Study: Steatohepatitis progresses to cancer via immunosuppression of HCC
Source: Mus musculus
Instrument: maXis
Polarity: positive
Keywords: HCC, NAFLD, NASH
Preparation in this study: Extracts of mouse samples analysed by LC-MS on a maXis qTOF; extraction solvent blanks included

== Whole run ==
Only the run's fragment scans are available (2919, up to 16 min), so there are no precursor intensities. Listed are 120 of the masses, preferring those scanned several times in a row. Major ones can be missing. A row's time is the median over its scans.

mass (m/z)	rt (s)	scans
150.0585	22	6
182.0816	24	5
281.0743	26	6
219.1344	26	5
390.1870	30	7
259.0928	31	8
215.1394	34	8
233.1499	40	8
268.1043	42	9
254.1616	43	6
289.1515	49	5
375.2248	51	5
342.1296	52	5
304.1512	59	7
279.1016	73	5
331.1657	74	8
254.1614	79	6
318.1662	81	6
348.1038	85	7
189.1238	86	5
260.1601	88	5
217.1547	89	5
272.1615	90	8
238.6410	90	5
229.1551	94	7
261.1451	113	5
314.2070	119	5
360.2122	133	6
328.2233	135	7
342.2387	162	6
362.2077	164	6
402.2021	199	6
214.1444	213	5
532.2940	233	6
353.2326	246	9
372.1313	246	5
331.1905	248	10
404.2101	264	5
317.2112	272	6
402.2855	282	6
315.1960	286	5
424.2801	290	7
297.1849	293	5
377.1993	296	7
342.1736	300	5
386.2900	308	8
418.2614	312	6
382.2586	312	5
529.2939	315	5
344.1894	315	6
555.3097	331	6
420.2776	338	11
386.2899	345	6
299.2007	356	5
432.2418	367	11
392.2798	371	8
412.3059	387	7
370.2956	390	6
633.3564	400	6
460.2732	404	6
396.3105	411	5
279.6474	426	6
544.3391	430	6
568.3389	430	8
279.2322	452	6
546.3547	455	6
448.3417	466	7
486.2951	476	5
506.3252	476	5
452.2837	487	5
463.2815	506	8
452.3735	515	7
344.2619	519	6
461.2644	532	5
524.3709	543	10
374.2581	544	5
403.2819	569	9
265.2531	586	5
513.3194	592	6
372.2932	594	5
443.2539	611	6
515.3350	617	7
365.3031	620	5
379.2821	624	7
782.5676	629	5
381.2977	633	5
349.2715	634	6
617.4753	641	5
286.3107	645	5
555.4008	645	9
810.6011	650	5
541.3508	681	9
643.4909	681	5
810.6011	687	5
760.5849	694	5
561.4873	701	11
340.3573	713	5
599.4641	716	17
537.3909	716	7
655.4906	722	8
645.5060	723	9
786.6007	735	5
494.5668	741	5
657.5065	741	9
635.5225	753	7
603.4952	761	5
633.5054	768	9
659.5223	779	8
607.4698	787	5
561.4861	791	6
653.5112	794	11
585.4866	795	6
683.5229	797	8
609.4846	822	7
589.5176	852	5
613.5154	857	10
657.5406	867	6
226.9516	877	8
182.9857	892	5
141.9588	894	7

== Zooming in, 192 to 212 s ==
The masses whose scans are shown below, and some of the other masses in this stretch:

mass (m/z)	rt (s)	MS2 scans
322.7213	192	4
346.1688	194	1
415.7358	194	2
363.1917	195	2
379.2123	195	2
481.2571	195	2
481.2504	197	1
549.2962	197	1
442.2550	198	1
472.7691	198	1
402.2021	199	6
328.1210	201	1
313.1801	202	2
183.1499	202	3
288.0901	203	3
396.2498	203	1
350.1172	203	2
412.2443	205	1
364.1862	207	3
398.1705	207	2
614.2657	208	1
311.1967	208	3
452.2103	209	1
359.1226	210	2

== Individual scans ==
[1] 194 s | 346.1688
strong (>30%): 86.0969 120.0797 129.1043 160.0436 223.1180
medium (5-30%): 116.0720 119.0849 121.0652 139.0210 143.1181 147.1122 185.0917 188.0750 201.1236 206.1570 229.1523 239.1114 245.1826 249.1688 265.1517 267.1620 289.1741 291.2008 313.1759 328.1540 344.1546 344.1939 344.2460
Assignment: Small ions: 147.1122 C6H15N2O2+, 121.0652 C8H9O+, 119.0849 C9H11+, 86.0969 C5H12N+.

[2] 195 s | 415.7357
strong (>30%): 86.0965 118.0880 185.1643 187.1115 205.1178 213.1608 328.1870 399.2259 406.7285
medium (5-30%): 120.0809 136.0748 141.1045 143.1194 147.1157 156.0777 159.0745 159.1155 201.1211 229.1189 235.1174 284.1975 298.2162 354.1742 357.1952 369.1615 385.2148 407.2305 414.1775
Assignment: Small ions: 120.0809 C8H10N+, 86.0965 C5H12N+.

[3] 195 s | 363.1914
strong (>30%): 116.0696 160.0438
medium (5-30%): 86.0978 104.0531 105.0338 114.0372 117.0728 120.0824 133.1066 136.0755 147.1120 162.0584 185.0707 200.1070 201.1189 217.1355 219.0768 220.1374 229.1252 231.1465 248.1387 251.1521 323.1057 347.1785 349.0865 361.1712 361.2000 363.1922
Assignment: Ion C19H27N2O5+, likely [M+H]+ of C19H26N2O5; structure open.

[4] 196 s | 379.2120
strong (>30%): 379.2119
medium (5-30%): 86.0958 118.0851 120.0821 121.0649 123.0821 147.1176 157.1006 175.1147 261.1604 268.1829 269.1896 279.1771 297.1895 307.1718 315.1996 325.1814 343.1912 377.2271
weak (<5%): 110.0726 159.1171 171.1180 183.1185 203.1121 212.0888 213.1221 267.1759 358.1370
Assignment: Mass differences fit 2 H2O to 343.1912, 3 H2O to 325.1814. Small ions: 171.1180 C13H15+, 159.1171 C12H15+, 157.1006 C12H13+, 147.1176 C11H15+, 118.0851 C5H12NO2+, 86.0958 C5H12N+.

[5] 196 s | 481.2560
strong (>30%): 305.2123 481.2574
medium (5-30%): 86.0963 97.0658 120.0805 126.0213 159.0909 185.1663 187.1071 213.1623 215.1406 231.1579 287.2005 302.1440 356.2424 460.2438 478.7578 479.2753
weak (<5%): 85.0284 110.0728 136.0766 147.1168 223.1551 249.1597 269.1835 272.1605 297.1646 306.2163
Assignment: Small ions: 147.1168 C11H15+, 136.0766 C8H10NO+, 120.0805 C8H10N+, 97.0658 C6H9O+, 86.0963 C5H12N+, 85.0284 C4H5O2+.

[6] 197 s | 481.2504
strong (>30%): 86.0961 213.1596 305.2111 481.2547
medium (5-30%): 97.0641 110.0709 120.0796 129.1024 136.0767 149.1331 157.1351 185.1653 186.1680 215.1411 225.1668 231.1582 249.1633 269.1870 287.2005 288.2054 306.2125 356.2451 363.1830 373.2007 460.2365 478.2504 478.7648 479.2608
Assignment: Small ions: 149.1331 C11H17+, 136.0767 C8H10NO+, 110.0709 C5H8N3+, 86.0961 C5H12N+.

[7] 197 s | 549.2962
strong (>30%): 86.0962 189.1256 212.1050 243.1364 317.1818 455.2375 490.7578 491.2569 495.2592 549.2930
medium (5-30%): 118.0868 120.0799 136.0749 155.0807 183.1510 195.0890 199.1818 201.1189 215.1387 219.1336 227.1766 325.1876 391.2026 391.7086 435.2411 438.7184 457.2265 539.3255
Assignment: Small ions: 118.0868 C5H12NO2+, 86.0962 C5H12N+.

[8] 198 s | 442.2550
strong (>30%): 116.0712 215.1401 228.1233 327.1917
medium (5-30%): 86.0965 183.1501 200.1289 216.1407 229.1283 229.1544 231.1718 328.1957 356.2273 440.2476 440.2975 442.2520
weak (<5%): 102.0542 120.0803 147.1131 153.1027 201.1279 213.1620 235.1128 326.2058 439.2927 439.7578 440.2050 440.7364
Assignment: Tentatively COC(=O)CCC(=O)NC(CC(C)C)C(=O)NC(C(=O)N1CCCC1C(=O)O)C(C)C or a related isomer (C21H35N3O7, [M+H]+). Likely class: Carboxylic acids and derivatives.
Peak assignments: 442.2520 precursor; 327.1917 C16H27N2O5+; 326.2058 C16H28N3O4+; 235.1128 C17H15O+; 231.1718 C11H23N2O3+; 229.1544 C11H21N2O3+; 228.1233 C11H18NO4+; 215.1401 C10H19N2O3+; 201.1279 C14H17O+; 200.1289 C10H18NO3+; 183.1501 C10H19N2O+; 120.0803 C8H10N+; 116.0712 C5H10NO2+; 86.0965 C5H12N+
Structure candidates for C21H35N3O7 [M+H]+, most likely first: COC(=O)CCC(=O)NC(CC(C)C)C(=O)NC(C(=O)N1CCCC1C(=O)O)C(C)C 0.11; CC(C)CC(NC(=O)CCCC(=O)O)C(=O)NC(C(=O)N1CCCC1C(=O)O)C(C)C (in silico) 0.03; none of these 0.86

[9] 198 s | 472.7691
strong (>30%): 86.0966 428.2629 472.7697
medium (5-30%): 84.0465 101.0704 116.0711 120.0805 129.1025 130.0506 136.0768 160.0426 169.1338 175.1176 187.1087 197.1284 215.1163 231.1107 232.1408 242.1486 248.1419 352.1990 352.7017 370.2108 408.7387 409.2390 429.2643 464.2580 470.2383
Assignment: Small ions: 136.0768 C8H10NO+, 130.0506 C5H8NO3+, 120.0805 C8H10N+, 116.0711 C5H10NO2+, 101.0704 C4H9N2O+, 86.0966 C5H12N+.

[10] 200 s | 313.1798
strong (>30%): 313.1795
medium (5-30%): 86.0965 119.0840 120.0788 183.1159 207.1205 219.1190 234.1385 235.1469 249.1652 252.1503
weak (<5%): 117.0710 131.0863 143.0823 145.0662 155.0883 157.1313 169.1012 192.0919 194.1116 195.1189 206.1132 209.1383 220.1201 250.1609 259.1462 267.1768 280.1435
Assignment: Mass differences fit CH2O2 + H2O to 249.1652. Small ions: 169.1012 C13H13+, 131.0863 C10H11+, 117.0710 C9H9+, 86.0965 C5H12N+.

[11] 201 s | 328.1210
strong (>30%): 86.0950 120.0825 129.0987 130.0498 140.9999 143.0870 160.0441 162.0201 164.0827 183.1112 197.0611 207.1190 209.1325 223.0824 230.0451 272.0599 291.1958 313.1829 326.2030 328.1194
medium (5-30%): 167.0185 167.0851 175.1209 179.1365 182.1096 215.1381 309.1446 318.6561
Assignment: Mass differences fit C4H8 to 272.0599. Small ions: 130.0498 C5H8NO3+.

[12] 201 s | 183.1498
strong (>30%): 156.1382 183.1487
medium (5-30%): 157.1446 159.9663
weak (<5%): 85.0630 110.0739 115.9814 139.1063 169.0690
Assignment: Ion C10H19N2O+, likely [M+H]+ of C10H18N2O; structure open. A better scan would help confirm this.
Peak assignments: 183.1487 precursor; 156.1382 C9H18NO+ loss of HCN

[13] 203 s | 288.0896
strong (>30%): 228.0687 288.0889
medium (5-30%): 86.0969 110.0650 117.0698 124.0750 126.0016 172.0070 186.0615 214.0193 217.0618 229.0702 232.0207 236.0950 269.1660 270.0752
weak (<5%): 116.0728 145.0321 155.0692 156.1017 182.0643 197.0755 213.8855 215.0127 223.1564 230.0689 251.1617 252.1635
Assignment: Mass differences fit C2H4O2 to 228.0687. Small ions: 117.0698 C9H9+, 86.0969 C5H12N+.

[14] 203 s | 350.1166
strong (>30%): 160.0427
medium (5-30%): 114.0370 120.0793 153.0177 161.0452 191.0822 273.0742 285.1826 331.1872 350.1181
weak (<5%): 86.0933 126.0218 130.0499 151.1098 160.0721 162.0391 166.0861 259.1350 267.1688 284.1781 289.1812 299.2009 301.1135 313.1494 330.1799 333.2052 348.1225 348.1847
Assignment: Tentatively Ampicillin, CC1(C)SC2C(NC(=O)C(N)c3ccccc3)C(=O)N2C1C(=O)O or a related isomer (C16H19N3O4S, [M+H]+).
Peak assignments: 350.1181 precursor; 273.0742 C13H11N3O4+•; 191.0822 C10H11N2O2+; 160.0427 C6H10NO2S+; 153.0177 C7H5O4+; 126.0218 C2H8NO3S+; 114.0370 C5H8NS+

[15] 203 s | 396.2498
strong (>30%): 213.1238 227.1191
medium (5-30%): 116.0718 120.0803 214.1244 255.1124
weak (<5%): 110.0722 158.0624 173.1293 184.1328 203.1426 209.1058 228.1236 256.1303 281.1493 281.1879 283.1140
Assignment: Ion C20H34N3O5+, likely [M+H]+ of C20H33N3O5; structure open. Likely class: Polypeptides.
Peak assignments: 281.1493 C14H21N2O4+; 213.1238 C10H17N2O3+; 120.0803 C8H10N+
Structure candidates for C20H33N3O5 [M+H]+, most likely first: CCCC(=O)NC(C(=O)N1CCCC1C(=O)N1CCCC1C(=O)O)C(C)CC (in silico) 0.16; none of these 0.84

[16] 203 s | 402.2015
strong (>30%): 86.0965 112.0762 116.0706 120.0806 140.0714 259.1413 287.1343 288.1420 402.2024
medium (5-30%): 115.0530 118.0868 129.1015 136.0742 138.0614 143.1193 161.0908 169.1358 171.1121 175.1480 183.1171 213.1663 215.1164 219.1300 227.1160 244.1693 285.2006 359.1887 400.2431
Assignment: Tentative composition C21H28N3O5+.
Peak assignments: 402.2024 precursor; 244.1693 C16H22NO+; 227.1160 C11H17NO4+•; 215.1164 C13H15N2O+; 183.1171 C14H15+; 175.1480 C13H19+; 171.1121 C8H15N2O2+; 140.0714 C7H10NO2+; 129.1015 C6H13N2O+; 120.0806 C8H10N+; 118.0868 C5H12NO2+; 116.0706 C5H10NO2+; 112.0762 C6H10NO+; 86.0965 C5H12N+
Structure candidates for C21H27N3O5 [M+H]+, most likely first: CC(=O)N1CCCC1C(=O)NC(Cc1ccccc1)C(=O)N1CCCC1C(=O)O (in silico) 0.11; none of these 0.89

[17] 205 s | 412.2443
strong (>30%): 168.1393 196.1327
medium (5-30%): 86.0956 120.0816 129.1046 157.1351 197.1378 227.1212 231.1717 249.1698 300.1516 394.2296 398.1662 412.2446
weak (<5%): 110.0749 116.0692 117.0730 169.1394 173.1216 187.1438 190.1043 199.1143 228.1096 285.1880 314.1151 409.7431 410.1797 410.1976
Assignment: Tentative composition C20H34N3O6+.
Peak assignments: 412.2446 precursor; 249.1698 C12H25O5+; 231.1717 C11H23N2O3+; 196.1327 C11H18NO2+; 168.1393 C10H18NO+; 120.0816 C8H10N+; 86.0956 C5H12N+

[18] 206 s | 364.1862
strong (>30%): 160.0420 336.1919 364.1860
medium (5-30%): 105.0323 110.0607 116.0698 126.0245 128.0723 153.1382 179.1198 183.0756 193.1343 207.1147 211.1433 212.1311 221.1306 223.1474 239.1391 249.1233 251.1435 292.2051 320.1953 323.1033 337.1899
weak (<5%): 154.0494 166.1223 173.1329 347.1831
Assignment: Composition C18H26N3O5+; not identified further. A better scan would help confirm this.
Peak assignments: 364.1860 precursor; 336.1919 C17H26N3O4+ loss of CO; 320.1953 C17H26N3O3+ loss of CO2; 249.1233 C13H17N2O3+; 239.1391 C12H19N2O3+; 223.1474 C17H19+; 211.1433 C11H19N2O2+; 193.1343 C11H17N2O+; 183.0756 C8H11N2O3+; 173.1329 C13H17+; 166.1223 C10H16NO+; 154.0494 C7H8NO3+; 153.1382 C9H17N2+; 116.0698 C5H10NO2+; 110.0607 C6H8NO+

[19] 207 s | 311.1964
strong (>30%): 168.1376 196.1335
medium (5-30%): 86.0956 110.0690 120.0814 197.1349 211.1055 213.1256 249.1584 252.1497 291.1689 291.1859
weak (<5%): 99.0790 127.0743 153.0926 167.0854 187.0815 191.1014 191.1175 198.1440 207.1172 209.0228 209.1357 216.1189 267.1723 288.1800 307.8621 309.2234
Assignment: Ion C16H27N2O4+, likely [M+H]+ of C16H26N2O4; structure open.
Peak assignments: 249.1584 C14H21N2O2+ loss of C2H6O2; 196.1335 C11H18NO2+; 191.1175 C11H15N2O+; 168.1376 C10H18NO+; 167.0854 C13H11+; 120.0814 C8H10N+; 86.0956 C5H12N+

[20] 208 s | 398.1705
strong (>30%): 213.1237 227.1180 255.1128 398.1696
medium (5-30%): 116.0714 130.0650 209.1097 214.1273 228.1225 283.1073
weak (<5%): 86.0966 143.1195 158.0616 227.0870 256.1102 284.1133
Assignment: Ion C21H24N3O5+, likely [M+H]+ of C21H23N3O5; structure open.
Peak assignments: 398.1696 precursor; 283.1073 C16H15N2O3+; 255.1128 C15H15N2O2+; 227.1180 C14H15N2O+; 213.1237 C10H17N2O3+; 130.0650 C9H8N+; 116.0714 C5H10NO2+
Structure candidates for C21H23N3O5 [M+H]+, most likely first: O=C(Cc1c[nH]c2ccccc12)C(=O)N1CCCC1C(=O)N1CCCC1C(=O)O (in silico) 0.21; none of these 0.79

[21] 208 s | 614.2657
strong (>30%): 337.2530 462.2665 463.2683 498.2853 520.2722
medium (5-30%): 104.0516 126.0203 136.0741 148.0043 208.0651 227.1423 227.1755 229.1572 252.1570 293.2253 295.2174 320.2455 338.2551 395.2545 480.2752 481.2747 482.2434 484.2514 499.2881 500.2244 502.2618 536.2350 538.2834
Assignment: Formula candidates: C33H39F3N3O3S+, score 0.32.

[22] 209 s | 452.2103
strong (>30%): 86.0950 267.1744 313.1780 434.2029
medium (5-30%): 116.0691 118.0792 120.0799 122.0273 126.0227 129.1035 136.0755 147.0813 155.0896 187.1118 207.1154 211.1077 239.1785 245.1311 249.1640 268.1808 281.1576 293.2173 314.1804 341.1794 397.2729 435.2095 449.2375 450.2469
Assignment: Tentative composition C23H34NO6S+.
Peak assignments: 435.2095 C23H33NO5S+•; 341.1794 C18H29O4S+; 313.1780 C20H25O3+; 293.2173 C18H31NS+•; 281.1576 C16H25O2S+; 268.1808 C19H24O+•; 267.1744 C19H23O+; 249.1640 C19H21+; 245.1311 C19H17+; 239.1785 C18H23+; 207.1154 C16H15+; 187.1118 C13H15O+; 155.0896 C9H15S+; 147.0813 C10H11O+; 136.0755 C8H10NO+; 126.0227 C2H8NO3S+; 122.0273 C3H8NO2S+; 120.0799 C8H10N+

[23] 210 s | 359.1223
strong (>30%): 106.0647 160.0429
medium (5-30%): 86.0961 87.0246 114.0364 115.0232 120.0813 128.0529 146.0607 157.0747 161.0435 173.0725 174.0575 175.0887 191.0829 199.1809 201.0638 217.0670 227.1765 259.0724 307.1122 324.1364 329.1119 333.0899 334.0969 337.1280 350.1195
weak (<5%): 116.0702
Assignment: Small ions: 120.0813 C8H10N+, 106.0647 C7H8N+, 86.0961 C5H12N+.

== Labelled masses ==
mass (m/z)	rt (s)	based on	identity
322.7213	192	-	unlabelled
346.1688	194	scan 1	unlabelled
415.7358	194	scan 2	unlabelled
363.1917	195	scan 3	probably C19H26N2O5 [M+H]+
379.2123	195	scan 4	unlabelled
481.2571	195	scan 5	unlabelled
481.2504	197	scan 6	unlabelled
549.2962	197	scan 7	unlabelled
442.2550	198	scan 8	tentatively COC(=O)CCC(=O)NC(CC(C)C)C(=O)NC(C(=O)N1CCCC1C(=O)O)C(C)C or an isomer, C21H35N3O7 [M+H]+
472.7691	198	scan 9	unlabelled
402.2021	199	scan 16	tentatively C21H28N3O5+
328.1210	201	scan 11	unlabelled
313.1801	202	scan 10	unlabelled
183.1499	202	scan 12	probably C10H18N2O [M+H]+
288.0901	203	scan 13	unlabelled
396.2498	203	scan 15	probably C20H33N3O5 [M+H]+
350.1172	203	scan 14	tentatively Ampicillin or an isomer, C16H19N3O4S [M+H]+
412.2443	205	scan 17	tentatively C20H34N3O6+
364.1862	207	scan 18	probably C18H26N3O5+
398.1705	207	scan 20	probably C21H23N3O5 [M+H]+
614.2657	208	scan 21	unlabelled
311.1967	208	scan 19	probably C16H26N2O4 [M+H]+
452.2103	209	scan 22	tentatively C23H34NO6S+
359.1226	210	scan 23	unlabelled